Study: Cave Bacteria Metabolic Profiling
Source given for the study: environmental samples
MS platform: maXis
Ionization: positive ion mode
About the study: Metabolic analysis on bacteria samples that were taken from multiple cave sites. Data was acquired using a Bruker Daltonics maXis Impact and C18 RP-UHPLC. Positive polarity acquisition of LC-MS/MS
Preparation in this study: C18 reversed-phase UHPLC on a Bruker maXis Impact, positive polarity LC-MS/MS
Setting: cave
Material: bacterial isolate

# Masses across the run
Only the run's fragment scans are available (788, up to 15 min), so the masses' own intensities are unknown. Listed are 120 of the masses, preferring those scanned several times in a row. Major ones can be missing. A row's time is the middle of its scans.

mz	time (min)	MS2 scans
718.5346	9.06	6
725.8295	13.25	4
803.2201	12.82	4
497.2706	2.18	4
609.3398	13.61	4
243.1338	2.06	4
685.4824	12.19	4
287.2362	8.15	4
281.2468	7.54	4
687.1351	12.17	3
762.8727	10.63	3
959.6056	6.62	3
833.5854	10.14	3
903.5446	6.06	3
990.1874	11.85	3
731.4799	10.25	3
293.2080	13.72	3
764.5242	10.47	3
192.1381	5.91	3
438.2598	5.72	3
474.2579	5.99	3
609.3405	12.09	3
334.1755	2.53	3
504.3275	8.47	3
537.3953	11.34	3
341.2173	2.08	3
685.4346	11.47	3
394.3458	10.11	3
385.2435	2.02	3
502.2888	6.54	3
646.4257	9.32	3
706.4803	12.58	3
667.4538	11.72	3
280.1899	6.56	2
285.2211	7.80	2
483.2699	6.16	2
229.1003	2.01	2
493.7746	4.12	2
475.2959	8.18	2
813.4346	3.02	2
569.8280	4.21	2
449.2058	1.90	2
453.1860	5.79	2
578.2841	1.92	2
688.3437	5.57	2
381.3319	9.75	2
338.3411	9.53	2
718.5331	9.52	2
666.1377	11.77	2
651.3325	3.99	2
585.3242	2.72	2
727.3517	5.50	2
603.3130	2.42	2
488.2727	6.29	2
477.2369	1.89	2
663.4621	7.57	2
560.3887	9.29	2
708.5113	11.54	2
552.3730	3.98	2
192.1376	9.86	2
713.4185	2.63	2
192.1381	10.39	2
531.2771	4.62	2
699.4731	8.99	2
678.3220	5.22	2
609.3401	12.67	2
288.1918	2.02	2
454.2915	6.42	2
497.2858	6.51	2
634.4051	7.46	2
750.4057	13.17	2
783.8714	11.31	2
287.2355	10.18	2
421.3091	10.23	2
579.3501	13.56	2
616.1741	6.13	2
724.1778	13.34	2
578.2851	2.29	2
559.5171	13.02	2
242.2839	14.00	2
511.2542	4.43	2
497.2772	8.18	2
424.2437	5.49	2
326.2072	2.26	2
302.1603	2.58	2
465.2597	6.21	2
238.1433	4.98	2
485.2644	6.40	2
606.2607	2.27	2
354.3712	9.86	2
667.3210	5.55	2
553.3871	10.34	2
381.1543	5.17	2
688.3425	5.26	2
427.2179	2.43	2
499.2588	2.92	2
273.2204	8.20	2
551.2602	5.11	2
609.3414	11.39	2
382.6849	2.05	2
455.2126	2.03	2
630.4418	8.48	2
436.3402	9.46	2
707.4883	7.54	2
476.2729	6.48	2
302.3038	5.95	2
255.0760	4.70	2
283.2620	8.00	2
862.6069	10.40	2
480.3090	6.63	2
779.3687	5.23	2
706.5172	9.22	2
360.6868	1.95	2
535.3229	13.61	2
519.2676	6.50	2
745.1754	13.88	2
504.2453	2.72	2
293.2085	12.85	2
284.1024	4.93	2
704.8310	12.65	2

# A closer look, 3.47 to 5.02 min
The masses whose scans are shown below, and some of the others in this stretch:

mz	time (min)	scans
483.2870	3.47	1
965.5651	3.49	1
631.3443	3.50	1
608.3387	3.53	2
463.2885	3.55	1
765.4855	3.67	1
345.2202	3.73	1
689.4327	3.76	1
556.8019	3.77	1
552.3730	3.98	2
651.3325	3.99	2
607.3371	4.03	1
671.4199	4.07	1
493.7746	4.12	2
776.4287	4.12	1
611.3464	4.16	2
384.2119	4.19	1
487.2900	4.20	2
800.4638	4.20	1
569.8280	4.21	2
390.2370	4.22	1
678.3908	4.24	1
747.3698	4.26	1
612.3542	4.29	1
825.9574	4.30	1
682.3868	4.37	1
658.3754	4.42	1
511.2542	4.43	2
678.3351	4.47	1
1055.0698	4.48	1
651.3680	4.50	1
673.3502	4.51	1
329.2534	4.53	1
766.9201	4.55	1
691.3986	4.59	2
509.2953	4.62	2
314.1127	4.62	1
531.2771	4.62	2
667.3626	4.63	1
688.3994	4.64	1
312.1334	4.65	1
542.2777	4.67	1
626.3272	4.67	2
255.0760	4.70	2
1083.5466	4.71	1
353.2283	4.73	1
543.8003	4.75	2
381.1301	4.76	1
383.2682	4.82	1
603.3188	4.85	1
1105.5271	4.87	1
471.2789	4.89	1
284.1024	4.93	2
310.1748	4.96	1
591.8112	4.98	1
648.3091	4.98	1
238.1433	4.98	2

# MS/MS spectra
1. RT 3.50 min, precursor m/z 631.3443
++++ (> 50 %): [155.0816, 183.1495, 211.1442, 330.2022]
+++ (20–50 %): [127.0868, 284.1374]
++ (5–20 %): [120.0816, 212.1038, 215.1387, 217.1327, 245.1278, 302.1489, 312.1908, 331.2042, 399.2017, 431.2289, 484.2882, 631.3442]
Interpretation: Ion C31H47N6O8+, likely [M+H]+ of C31H46N6O8; structure open. (p = 0.94).
Peaks: m/z 631.3442 precursor | m/z 245.1278 C14H17N2O2+ | m/z 217.1327 C13H17N2O+ | m/z 215.1387 C10H19N2O3+ | m/z 212.1038 C9H14N3O3+ | m/z 211.1442 C11H19N2O2+ | m/z 183.1495 C10H19N2O+ | m/z 155.0816 C7H11N2O2+ | m/z 127.0868 C6H11N2O+ | m/z 120.0816 C8H10N+

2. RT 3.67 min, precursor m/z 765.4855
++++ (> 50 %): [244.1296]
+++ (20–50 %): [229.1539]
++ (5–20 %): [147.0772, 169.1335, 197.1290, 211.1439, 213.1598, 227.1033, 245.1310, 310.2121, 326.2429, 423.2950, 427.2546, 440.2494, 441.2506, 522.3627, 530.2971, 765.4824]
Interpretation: Ion C37H65N8O9+, likely [M+H]+ of C37H64N8O9; structure open. (p = 0.95).
Peaks: m/z 765.4824 precursor | m/z 213.1598 C11H21N2O2+ | m/z 197.1290 C10H17N2O2+ | m/z 169.1335 C9H17N2O+ | m/z 147.0772 C5H11N2O3+

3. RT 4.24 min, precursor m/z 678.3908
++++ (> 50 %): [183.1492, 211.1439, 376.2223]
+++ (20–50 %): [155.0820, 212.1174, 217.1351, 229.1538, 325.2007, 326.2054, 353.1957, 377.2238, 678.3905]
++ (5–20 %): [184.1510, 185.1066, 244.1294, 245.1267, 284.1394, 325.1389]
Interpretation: Unknown.

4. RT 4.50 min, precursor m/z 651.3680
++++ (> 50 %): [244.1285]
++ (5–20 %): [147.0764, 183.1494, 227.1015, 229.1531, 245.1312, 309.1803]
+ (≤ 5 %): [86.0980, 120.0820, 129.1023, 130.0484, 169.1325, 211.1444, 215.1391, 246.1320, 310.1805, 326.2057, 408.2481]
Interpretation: Ion C31H51N6O9+, likely [M+H]+ of C31H50N6O9; structure open. (p = 0.90).
Peaks: m/z 310.1805 C20H24NO2+ | m/z 244.1285 C10H18N3O4+ | m/z 229.1531 C11H21N2O3+ | m/z 215.1391 C10H19N2O3+ | m/z 183.1494 C10H19N2O+ | m/z 147.0764 C5H11N2O3+ | m/z 129.1023 C6H13N2O+

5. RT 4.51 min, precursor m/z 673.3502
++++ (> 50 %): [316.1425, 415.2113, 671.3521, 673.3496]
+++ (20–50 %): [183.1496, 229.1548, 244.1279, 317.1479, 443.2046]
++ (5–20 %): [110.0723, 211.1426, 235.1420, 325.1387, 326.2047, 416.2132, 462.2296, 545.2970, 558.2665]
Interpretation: Comes out with scan 4, and together they fit one molecule, C31H50N6O9, as [M+H]+ there and [M+Na]+ here. That would make the ion C31H50N6NaO9+.
Peaks: m/z 673.3496 precursor | m/z 183.1496 C10H19N2O+ | m/z 110.0723 C5H8N3+

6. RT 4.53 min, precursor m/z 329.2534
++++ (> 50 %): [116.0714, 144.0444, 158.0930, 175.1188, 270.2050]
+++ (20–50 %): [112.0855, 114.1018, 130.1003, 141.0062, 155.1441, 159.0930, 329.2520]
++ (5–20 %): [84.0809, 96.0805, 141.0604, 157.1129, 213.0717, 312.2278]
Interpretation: Ion C16H33N4O3+, likely [M+H]+ of C16H32N4O3; structure open. (p = 0.82). Class: Carboxylic acids and derivatives.
Peaks: m/z 329.2520 precursor | m/z 312.2278 C16H30N3O3+ (loss of NH3) | m/z 270.2050 C15H28NO3+ (loss of CH5N3) | m/z 175.1188 C6H15N4O2+ | m/z 159.0930 C10H11N2+ | m/z 158.0930 C6H12N3O2+ | m/z 155.1441 C10H19O+ | m/z 144.0444 C9H6NO+ | m/z 116.0714 C5H10NO2+ | m/z 114.1018 C5H12N3+ | m/z 112.0855 C5H10N3+ | m/z 96.0805 C6H10N+ | m/z 84.0809 C5H10N+
Structure candidates for C16H32N4O3 [M+H]+, most likely first: C10:0 N-Acyl Arginine, CCCCCCCCCC(=O)NC(CCCNC(=N)N)C(=O)O (in silico), p=0.11 | not listed, p=0.89

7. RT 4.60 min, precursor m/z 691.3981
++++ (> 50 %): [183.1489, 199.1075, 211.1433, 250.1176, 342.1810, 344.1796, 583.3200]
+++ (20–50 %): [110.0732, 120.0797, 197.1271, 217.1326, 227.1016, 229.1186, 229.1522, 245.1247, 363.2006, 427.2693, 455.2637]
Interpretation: Unknown.

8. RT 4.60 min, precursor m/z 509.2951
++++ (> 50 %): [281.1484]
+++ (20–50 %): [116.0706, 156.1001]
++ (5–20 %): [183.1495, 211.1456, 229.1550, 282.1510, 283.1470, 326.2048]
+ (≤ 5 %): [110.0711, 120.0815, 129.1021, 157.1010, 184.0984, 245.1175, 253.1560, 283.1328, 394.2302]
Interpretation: Ion C25H41N4O7+, likely [M+H]+ of C25H40N4O7; structure open. (p = 0.90). Class: Polypeptides.
Peaks: m/z 283.1470 C10H23N2O7+ | m/z 229.1550 C11H21N2O3+ | m/z 211.1456 C11H19N2O2+ | m/z 184.0984 C9H14NO3+ | m/z 183.1495 C10H19N2O+ | m/z 120.0815 C8H10N+ | m/z 116.0706 C5H10NO2+

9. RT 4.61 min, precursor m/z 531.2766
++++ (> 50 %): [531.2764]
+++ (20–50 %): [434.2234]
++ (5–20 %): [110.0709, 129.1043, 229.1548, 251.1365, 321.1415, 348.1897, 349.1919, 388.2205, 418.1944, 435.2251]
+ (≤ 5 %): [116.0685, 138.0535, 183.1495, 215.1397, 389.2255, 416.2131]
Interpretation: Elutes with scan 8, and the two masses fit one molecule, C25H40N4O7, as [M+H]+ there and [M+Na]+ here. That would make the ion C25H40N4NaO7+.
Peaks: m/z 531.2764 precursor | m/z 434.2234 C20H33N3NaO6+ (loss of C5H7NO) | m/z 416.2131 C20H31N3NaO5+ | m/z 183.1495 C10H19N2O+

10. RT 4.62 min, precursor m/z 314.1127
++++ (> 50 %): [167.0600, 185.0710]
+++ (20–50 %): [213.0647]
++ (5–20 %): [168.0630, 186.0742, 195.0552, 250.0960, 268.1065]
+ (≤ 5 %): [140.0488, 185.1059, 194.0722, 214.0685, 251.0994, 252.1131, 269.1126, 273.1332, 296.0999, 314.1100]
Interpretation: Tentatively CC(O)C(NC(=O)c1cc2c(cn1)[nH]c1ccccc12)C(=O)O (C16H15N3O4, [M+H]+). (p = 0.61).
Peaks: m/z 268.1065 C15H14N3O2+ (loss of CH2O2) | m/z 250.0960 C15H12N3O+ (loss of CH2O2 + H2O) | m/z 213.0647 C12H9N2O2+ | m/z 195.0552 C12H7N2O+ | m/z 185.0710 C11H9N2O+ | m/z 167.0600 C11H7N2+ | m/z 140.0488 C10H6N+
Structure candidates for C16H15N3O4 [M+H]+, most likely first: CC(O)C(NC(=O)c1cc2c(cn1)[nH]c1ccccc12)C(=O)O, p=0.61 | CC(O)C(NC(=O)c1nccc2c1[nH]c1ccccc12)C(=O)O (in silico), p=0.04 | not listed, p=0.35

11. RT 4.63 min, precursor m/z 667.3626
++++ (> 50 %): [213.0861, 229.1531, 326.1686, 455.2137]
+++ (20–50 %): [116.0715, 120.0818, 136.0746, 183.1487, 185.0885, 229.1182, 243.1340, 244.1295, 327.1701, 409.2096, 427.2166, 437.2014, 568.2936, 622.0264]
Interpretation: Ion formula probably C34H48N7O7+. What was isolated is the M+1 isotope of that ion. (p = 0.58)

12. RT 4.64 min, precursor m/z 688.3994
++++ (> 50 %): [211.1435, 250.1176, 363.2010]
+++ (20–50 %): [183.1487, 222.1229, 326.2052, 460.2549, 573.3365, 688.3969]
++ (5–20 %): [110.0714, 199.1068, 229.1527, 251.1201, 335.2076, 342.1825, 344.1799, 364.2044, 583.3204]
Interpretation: Ion formula probably C34H54N7O8+. (p = 0.54).
Peaks: m/z 688.3969 precursor | m/z 583.3204 C30H43N6O6+ | m/z 229.1527 C11H21N2O3+ | m/z 222.1229 C11H16N3O2+ | m/z 211.1435 C11H19N2O2+ | m/z 199.1068 C9H15N2O3+ | m/z 183.1487 C10H19N2O+ | m/z 110.0714 C5H8N3+

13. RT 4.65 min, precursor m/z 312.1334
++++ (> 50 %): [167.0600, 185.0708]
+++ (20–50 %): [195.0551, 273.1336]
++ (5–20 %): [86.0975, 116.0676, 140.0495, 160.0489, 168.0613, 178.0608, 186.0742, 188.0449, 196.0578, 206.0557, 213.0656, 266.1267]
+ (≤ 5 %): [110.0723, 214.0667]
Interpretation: Tentatively CC(C)C(NC(=O)c1cc2c(cn1)[nH]c1ccccc12)C(=O)O (C17H17N3O3, [M+H]+). (p = 0.70).
Peaks: m/z 266.1267 C16H16N3O+ (loss of CH2O2) | m/z 213.0656 C12H9N2O2+ (loss of C5H9NO) | m/z 206.0557 C9H8N3O3+ | m/z 195.0551 C12H7N2O+ | m/z 188.0449 C9H6N3O2+ | m/z 185.0708 C11H9N2O+ | m/z 178.0608 C8H8N3O2+ | m/z 167.0600 C11H7N2+ | m/z 160.0489 C8H6N3O+ | m/z 140.0495 C10H6N+ | m/z 110.0723 C5H8N3+ | m/z 86.0975 C5H12N+
Structure candidates for C17H17N3O3 [M+H]+, most likely first: CC(C)C(NC(=O)c1cc2c(cn1)[nH]c1ccccc12)C(=O)O, p=0.70 | not listed, p=0.30

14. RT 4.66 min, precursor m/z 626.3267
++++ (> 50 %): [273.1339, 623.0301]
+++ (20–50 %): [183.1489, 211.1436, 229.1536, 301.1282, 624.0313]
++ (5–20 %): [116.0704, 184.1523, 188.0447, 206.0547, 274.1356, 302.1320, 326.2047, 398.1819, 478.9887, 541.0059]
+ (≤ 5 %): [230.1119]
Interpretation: Ion C31H44N7O7+, likely [M+H]+ of C31H43N7O7; structure open. (p = 0.94).
Peaks: m/z 229.1536 C11H21N2O3+ | m/z 211.1436 C11H19N2O2+ | m/z 188.0447 C9H6N3O2+ | m/z 183.1489 C10H19N2O+ | m/z 116.0704 C5H10NO2+

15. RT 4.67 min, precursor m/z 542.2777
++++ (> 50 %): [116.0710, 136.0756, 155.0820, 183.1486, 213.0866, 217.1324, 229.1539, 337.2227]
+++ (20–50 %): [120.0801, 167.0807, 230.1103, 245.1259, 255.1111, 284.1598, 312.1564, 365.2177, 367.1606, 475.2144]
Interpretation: Small ions: 116.0710 C5H10NO2+.

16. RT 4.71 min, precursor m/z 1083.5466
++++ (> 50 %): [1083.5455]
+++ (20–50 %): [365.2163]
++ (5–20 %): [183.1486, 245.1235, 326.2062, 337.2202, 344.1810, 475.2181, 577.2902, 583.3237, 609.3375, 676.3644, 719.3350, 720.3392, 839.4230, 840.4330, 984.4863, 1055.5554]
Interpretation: Ion formula probably C55H75N10O13+. (p = 0.51).
Peaks: m/z 1083.5455 precursor | m/z 1055.5554 C54H75N10O12+ (loss of CO) | m/z 183.1486 C10H19N2O+

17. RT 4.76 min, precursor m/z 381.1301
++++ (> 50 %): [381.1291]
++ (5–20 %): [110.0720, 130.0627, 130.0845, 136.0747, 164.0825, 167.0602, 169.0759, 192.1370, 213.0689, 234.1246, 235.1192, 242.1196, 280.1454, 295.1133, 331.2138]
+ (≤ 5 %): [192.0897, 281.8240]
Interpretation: Ion formula probably C20H22NaO6+. Another ion of the same compound would help confirm this.

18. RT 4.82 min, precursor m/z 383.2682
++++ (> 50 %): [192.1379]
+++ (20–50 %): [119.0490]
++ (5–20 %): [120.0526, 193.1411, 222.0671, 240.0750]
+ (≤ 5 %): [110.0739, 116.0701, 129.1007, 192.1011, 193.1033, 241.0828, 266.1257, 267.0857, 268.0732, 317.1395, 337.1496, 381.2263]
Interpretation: Tentatively DEET, CCN(CC)C(=O)c1cccc(C)c1 (C12H17NO, [2M+H]+). Another ion of the same compound would help confirm this. (p = 0.67).
Peaks: m/z 192.1379 C12H18NO+ | m/z 119.0490 C8H7O+

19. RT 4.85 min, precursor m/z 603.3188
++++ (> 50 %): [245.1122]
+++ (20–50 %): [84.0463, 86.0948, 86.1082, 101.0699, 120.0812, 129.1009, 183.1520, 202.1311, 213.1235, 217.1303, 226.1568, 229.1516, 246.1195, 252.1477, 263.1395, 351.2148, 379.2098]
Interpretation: Small ions: 101.0699 C4H9N2O+, 86.0948 C5H12N+, 84.0463 C4H6NO+. Possible markers: 86.0948 (leucine or isoleucine immonium), 84.0463 (glutamate or glutamine fragment).

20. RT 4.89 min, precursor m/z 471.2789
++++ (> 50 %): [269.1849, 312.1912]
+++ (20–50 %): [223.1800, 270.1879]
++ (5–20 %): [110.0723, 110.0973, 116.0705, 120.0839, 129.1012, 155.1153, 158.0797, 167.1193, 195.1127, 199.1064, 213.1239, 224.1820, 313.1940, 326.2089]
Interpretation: Small ions: 116.0705 C5H10NO2+, 110.0973 C7H12N+.

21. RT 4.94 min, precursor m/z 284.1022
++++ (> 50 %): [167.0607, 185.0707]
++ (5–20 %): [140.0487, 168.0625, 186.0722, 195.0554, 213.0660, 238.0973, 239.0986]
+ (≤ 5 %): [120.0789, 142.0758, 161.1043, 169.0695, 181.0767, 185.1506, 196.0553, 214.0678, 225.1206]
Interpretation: Tentatively 2-(9H-pyrido[3,4-b]indole-3-carbonylamino)propanoic acid, CC(NC(=O)c1cc2c(cn1)[nH]c1ccccc12)C(=O)O (C15H13N3O3, [M+H]+). (p = 0.50).
Peaks: m/z 238.0973 C14H12N3O+ (loss of CH2O2) | m/z 213.0660 C12H9N2O2+ (loss of C3H5NO) | m/z 195.0554 C12H7N2O+ (loss of C3H7NO2) | m/z 185.0707 C11H9N2O+ (loss of C4H5NO2) | m/z 167.0607 C11H7N2+ | m/z 140.0487 C10H6N+
Structure candidates for C15H13N3O3 [M+H]+, most likely first: 2-(9H-pyrido[3,4-b]indole-3-carbonylamino)propanoic acid, CC(NC(=O)c1cc2c(cn1)[nH]c1ccccc12)C(=O)O, p=0.50 | CC(NC(=O)c1nccc2c1[nH]c1ccccc12)C(=O)O (in silico), p=0.08 | not listed, p=0.42

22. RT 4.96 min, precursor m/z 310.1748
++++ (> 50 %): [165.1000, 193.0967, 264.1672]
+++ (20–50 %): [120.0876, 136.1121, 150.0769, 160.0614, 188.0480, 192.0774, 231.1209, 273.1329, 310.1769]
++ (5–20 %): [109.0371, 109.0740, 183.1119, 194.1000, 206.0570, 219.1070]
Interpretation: Losses from the precursor: CH2O2 to 264.1672.

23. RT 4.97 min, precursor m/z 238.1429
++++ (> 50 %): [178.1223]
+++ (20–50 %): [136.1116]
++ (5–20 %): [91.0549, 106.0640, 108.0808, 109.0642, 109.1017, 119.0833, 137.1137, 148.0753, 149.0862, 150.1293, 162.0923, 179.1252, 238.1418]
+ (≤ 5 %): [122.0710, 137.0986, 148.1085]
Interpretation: Ion C13H20NO3+, likely [M+H]+ of C13H19NO3; structure open. (p = 0.81).
Peaks: m/z 238.1418 precursor | m/z 178.1223 C11H16NO+ (loss of C2H4O2) | m/z 162.0923 C10H12NO+ (loss of C3H8O2) | m/z 150.1293 C10H16N+ (loss of C3H4O3) | m/z 148.0753 C9H10NO+ (loss of C4H10O2) | m/z 136.1116 C9H14N+ | m/z 109.1017 C8H13+ | m/z 109.0642 C7H9O+ | m/z 108.0808 C7H10N+ | m/z 106.0640 C7H8N+ | m/z 91.0549 C7H7+

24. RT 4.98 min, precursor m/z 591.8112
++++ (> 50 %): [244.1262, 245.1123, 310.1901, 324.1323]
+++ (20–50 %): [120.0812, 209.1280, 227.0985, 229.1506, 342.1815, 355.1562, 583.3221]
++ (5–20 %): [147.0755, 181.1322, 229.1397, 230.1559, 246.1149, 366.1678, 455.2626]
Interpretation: No confident match or formula.

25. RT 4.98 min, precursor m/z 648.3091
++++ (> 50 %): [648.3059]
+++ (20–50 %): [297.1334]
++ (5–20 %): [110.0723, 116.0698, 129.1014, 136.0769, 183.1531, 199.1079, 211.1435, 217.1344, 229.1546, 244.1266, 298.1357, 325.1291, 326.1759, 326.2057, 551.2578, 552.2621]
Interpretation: Ion formula probably C31H43N7NaO7+. Another ion of the same compound would help confirm this. (p = 0.73).
Peaks: m/z 648.3059 precursor | m/z 217.1344 C13H17N2O+ | m/z 136.0769 C8H10NO+ | m/z 129.1014 C6H13N2O+ | m/z 110.0723 C5H8N3+

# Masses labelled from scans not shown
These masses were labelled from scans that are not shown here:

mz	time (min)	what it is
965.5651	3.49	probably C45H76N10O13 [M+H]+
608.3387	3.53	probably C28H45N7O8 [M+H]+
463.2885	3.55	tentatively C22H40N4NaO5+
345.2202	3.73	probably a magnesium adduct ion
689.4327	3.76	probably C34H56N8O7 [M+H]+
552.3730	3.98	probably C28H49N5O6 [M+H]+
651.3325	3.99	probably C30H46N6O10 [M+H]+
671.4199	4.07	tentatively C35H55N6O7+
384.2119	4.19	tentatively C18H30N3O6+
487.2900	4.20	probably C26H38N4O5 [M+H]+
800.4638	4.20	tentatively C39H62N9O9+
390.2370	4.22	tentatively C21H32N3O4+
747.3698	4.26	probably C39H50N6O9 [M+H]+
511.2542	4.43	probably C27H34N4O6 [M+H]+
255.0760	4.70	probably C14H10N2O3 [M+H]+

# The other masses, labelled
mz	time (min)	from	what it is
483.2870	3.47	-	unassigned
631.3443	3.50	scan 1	probably C31H46N6O8 [M+H]+
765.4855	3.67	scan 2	probably C37H64N8O9 [M+H]+
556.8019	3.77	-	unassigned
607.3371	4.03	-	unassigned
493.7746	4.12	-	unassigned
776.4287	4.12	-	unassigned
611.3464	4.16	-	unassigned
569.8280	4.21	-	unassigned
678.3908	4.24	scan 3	unassigned
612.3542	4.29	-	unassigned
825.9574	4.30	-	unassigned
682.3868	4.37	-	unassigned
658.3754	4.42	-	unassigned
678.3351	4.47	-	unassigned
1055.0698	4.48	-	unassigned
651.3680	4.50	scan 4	probably C31H50N6O9 [M+H]+
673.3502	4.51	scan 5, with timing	probably [M+Na]+ of the molecule that gives 651.3680 (C31H50N6O9)
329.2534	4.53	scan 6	probably C16H32N4O3 [M+H]+
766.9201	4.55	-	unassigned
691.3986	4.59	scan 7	unassigned
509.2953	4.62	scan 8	probably C25H40N4O7 [M+H]+
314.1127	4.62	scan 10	tentatively CC(O)C(NC(=O)c1cc2c(cn1)[nH]c1ccccc12)C(=O)O, C16H15N3O4 [M+H]+
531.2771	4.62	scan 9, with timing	probably [M+Na]+ of the molecule that gives 509.2953 (C25H40N4O7)
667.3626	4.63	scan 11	perhaps an isotope peak of C34H48N7O7+
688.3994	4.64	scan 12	tentatively C34H54N7O8+
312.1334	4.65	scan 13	tentatively CC(C)C(NC(=O)c1cc2c(cn1)[nH]c1ccccc12)C(=O)O, C17H17N3O3 [M+H]+
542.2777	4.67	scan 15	unassigned
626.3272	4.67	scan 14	probably C31H43N7O7 [M+H]+
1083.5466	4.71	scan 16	tentatively C55H75N10O13+
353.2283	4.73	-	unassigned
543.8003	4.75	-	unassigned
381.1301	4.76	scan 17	tentatively C20H22NaO6+
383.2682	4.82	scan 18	tentatively DEET, C12H17NO [2M+H]+
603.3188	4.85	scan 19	unassigned
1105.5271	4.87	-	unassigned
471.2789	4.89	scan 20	unassigned
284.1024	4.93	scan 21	tentatively 2-(9H-pyrido[3,4-b]indole-3-carbonylamino)propanoic acid, C15H13N3O3 [M+H]+
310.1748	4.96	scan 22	unassigned
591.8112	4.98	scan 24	unassigned
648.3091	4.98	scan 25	tentatively C31H43N7NaO7+
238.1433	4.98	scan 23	probably C13H19NO3 [M+H]+

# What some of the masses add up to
- At 4.50 min, 2 masses probably come from one molecule, C31H50N6O9: 651.3680 [M+H]+ and 673.3502 [M+Na]+.
- At 4.62 min, 2 masses probably come from one molecule, C25H40N4O7: 509.2953 [M+H]+ and 531.2771 [M+Na]+.